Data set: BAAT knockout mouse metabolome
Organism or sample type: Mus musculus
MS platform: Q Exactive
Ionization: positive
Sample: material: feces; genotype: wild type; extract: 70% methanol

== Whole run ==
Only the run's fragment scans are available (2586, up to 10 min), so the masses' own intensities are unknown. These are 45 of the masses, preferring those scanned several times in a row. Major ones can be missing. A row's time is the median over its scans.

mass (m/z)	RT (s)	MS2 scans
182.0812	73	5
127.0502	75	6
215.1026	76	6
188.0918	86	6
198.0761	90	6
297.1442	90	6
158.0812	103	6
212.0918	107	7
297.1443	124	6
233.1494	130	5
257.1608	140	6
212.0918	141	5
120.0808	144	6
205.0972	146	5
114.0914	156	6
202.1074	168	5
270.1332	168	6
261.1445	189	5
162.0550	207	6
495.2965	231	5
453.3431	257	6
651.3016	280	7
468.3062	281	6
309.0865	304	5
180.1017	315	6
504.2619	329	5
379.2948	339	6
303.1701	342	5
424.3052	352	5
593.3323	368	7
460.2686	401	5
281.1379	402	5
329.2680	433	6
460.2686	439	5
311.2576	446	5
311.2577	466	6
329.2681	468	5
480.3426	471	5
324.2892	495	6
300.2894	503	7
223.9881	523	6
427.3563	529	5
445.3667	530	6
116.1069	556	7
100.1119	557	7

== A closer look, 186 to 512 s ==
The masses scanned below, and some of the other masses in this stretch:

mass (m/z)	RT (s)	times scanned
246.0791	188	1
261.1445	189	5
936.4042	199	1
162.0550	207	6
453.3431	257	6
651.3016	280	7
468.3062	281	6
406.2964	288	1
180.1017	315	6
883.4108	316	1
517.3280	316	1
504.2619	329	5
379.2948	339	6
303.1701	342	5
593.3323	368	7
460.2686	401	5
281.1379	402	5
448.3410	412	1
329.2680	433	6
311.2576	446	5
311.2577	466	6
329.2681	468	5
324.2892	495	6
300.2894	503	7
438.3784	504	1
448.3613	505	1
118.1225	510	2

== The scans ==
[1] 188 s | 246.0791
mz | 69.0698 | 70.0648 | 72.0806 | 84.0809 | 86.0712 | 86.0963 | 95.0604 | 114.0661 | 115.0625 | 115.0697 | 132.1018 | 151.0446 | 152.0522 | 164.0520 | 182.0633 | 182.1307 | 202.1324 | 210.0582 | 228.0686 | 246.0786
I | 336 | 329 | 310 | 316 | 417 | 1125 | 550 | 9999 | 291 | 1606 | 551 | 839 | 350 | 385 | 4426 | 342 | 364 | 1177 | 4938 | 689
Neutral losses: H2O to 228.0686, 2 H2O to 210.0582, CH2O2 + H2O to 182.0633. Low-mass fragments fit 132.1018 C6H14NO2+, 86.0963 C5H12N+.

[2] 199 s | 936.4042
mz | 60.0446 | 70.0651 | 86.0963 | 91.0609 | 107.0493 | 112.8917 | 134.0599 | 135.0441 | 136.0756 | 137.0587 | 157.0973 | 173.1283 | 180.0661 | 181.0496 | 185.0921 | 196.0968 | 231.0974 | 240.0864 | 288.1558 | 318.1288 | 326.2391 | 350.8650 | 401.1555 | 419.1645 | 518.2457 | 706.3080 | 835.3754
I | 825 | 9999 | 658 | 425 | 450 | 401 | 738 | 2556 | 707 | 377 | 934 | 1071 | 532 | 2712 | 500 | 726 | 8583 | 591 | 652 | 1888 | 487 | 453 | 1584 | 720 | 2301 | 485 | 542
Low-mass fragments fit 173.1283 C8H17N2O2+, 157.0973 C7H13N2O2+, 136.0756 C8H10NO+, 86.0963 C5H12N+, 70.0651 C4H8N+, 60.0446 C2H6NO+.

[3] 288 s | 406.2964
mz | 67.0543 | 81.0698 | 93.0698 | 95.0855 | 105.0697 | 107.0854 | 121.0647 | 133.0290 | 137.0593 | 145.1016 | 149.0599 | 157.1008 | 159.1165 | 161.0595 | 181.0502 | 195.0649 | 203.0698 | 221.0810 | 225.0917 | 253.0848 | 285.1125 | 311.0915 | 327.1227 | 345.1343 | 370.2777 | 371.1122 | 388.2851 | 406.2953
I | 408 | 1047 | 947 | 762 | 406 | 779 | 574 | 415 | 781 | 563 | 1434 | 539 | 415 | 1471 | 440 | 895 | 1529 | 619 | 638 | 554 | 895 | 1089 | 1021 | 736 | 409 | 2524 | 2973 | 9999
Neutral losses: H2O to 388.2851. Low-mass fragments fit 159.1165 C12H15+, 157.1008 C12H13+, 145.1016 C11H13+, 121.0647 C8H9O+, 107.0854 C8H11+, 105.0697 C8H9+, 95.0855 C7H11+, 93.0698 C7H9+, 81.0698 C6H9+, 67.0543 C5H7+.

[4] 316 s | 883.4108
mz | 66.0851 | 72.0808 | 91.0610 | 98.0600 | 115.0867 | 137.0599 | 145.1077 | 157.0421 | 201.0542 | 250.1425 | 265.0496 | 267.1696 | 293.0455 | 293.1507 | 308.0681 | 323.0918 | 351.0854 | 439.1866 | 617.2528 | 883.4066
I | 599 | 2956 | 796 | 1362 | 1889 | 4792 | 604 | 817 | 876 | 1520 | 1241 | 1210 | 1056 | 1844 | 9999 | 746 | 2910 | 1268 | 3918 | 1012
Ion formula probably C48H59N4O12+.
Annotated peaks: m/z 72.0808 C4H10N+; m/z 98.0600 C5H8NO+; m/z 115.0867 C5H11N2O+; m/z 137.0599 C8H9O2+; m/z 145.1077 C5H13N4O+; m/z 201.0542 C12H9O3+; m/z 267.1696 C14H23N2O3+; m/z 293.1507 C15H21N2O4+; m/z 351.0854 C20H15O6+; m/z 439.1866 C24H27N2O6+; m/z 617.2528 C39H37O7+; m/z 883.4066 precursor

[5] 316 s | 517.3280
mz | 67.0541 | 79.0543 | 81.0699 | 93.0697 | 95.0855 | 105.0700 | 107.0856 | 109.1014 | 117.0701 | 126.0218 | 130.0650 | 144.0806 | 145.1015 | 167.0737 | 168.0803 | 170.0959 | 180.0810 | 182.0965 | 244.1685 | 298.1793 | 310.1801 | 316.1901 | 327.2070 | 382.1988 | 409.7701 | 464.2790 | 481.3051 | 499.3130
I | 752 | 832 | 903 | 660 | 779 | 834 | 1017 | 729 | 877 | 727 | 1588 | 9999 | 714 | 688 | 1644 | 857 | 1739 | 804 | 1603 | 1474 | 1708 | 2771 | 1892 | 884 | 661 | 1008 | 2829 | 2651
Ion formula probably C26H49N2O6S+. This scan alone may not settle the call.
Annotated peaks: m/z 67.0541 C5H7+; m/z 79.0543 C6H7+; m/z 81.0699 C6H9+; m/z 93.0697 C7H9+; m/z 95.0855 C7H11+; m/z 105.0700 C8H9+; m/z 107.0856 C8H11+; m/z 109.1014 C8H13+; m/z 117.0701 C9H9+; m/z 126.0218 C2H8NO3S+; m/z 130.0650 C9H8N+; m/z 144.0806 C10H10N+; m/z 145.1015 C11H13+; m/z 167.0737 C6H15O3S+; m/z 168.0803 C12H10N+; m/z 170.0959 C12H12N+; m/z 180.0810 C13H10N+; m/z 182.0965 C13H12N+; m/z 244.1685 C16H22NO+
Possible structures for C26H45NO6S [M+NH4]+ (probability): Taurochenodeoxycholic acid, CC(CCC(=O)NCCS(=O)(=O)O)C1CCC2C3C(O)CC4CC(O)CCC4(C)C3CCC12C (17%); something else (83%)

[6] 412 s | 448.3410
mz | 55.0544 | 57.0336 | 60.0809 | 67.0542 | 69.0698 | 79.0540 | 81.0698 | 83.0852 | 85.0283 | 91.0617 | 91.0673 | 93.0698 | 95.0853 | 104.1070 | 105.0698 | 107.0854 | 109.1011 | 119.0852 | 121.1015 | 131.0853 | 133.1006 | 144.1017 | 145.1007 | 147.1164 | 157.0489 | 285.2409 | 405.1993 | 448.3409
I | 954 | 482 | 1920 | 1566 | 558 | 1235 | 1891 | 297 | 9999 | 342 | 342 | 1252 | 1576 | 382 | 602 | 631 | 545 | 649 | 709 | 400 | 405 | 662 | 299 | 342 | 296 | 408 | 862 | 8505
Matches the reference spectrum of CAR 20:4: C27H45NO4, ion [M+H]+. The chain is known only by its carbons and double bonds. Compound class: acylcarnitine.
Annotated peaks: m/z 55.0544 C4H7+; m/z 57.0336 C3H5O+; m/z 60.0809 C3H10N+; m/z 67.0542 C5H7+; m/z 69.0698 C5H9+; m/z 79.0540 C6H7+; m/z 81.0698 C6H9+; m/z 83.0852 C6H11+; m/z 85.0283 C4H5O2+; m/z 93.0698 C7H9+; m/z 95.0853 C7H11+; m/z 105.0698 C8H9+; m/z 107.0854 C8H11+; m/z 109.1011 C8H13+; m/z 119.0852 C9H11+; m/z 121.1015 C9H13+; m/z 131.0853 C10H11+; m/z 133.1006 C10H13+; m/z 144.1017 C7H14NO2+; m/z 145.1007 C11H13+; m/z 147.1164 C11H15+; m/z 157.0489 C7H9O4+; m/z 448.3409 precursor

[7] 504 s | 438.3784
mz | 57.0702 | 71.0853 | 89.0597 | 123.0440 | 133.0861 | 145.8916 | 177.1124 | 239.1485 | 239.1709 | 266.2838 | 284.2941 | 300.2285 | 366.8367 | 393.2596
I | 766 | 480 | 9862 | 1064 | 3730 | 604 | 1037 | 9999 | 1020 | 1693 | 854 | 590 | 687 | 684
Likely formula C23H48O6 ([M+NH4]+, ion C23H52NO6+). Likely class: Organooxygen compounds.
Annotated peaks: m/z 57.0702 C4H9+; m/z 71.0853 C5H11+; m/z 123.0440 C7H7O2+; m/z 239.1485 C10H23O6+ loss of C13H29N
Possible structures for C23H48O6 [M+NH4]+ (probability): 2-[2-[2-[2-(2-tridecoxyethoxy)ethoxy]ethoxy]ethoxy]ethanol, CCCCCCCCCCCCCOCCOCCOCCOCCOCCO (13%); CCCCCCCCCCCC(C)OCCOCCOCCOCCOCCO (in silico) (8%); CCCCCCCC(CCCCC)OCCOCCOCCOCCOCCO (3%); something else (76%)

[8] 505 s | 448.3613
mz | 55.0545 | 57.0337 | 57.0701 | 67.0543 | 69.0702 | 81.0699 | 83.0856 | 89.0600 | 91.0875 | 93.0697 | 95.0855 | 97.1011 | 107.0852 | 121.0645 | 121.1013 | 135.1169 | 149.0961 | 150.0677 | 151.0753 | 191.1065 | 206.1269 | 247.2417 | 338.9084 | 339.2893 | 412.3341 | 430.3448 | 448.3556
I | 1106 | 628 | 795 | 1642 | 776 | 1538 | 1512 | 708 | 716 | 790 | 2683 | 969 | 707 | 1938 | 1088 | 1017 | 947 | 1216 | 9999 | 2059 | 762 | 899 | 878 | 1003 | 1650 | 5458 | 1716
Ion formula probably C24H50NO6+. Another ion of the same compound would help confirm this.
Annotated peaks: m/z 55.0545 C4H7+; m/z 57.0337 C3H5O+; m/z 57.0701 C4H9+; m/z 67.0543 C5H7+; m/z 69.0702 C5H9+; m/z 81.0699 C6H9+; m/z 83.0856 C6H11+; m/z 93.0697 C7H9+; m/z 95.0855 C7H11+; m/z 97.1011 C7H13+; m/z 107.0852 C8H11+; m/z 121.0645 C8H9O+; m/z 121.1013 C9H13+; m/z 135.1169 C10H15+; m/z 149.0961 C10H13O+; m/z 150.0677 C9H10O2+•; m/z 151.0753 C9H11O2+; m/z 191.1065 C12H15O2+; m/z 339.2893 C21H39O3+

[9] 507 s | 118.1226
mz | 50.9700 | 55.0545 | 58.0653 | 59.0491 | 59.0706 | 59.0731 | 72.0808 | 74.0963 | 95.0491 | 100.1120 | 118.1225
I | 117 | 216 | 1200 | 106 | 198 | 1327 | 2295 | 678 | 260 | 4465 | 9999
[M+H]+ of C6H15NO, probably N,N-Diethylethanolamine, CCN(CC)CCO. Likely class: Organonitrogen compounds.
Annotated peaks: m/z 55.0545 C4H7+; m/z 58.0653 C3H8N+ loss of C3H8O; m/z 72.0808 C4H10N+ loss of C2H6O; m/z 74.0963 C4H12N+ loss of C2H4O; m/z 100.1120 C6H14N+ loss of H2O; m/z 118.1225 precursor
Possible structures for C6H15NO [M+H]+ (probability): N,N-Diethylethanolamine, CCN(CC)CCO (87%); something else (13%)

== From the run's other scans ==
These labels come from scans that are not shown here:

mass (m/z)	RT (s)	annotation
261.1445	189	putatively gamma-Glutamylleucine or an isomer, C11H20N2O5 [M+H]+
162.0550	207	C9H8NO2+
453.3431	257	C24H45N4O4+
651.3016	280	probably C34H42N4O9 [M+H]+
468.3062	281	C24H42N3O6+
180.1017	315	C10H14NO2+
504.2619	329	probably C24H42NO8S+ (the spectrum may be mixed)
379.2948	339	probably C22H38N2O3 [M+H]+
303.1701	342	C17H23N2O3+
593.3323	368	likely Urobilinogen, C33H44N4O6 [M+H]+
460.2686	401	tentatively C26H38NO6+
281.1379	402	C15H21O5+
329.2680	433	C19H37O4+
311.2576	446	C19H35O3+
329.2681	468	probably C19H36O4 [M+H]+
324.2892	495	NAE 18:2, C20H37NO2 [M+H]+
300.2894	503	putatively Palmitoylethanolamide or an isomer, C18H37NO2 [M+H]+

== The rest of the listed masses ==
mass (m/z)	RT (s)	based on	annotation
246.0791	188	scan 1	not assigned
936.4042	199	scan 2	not assigned
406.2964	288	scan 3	not assigned
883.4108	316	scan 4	tentatively C48H59N4O12+
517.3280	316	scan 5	tentatively C26H49N2O6S+
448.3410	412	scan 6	putatively CAR 20:4, C27H45NO4 [M+H]+
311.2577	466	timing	probably [M+H-H2O]+ of the molecule that gives 329.2681 (C19H36O4)
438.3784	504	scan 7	probably C23H48O6 [M+NH4]+
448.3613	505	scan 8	tentatively C24H50NO6+
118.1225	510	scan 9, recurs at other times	likely N,N-Diethylethanolamine, C6H15NO [M+H]+, usually a lab contaminant (perhaps background, or a peak's tail)

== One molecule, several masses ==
- At 468 s, 2 masses probably come from one molecule, C19H36O4: 329.2681 [M+H]+ and 311.2577 [M+H-H2O]+.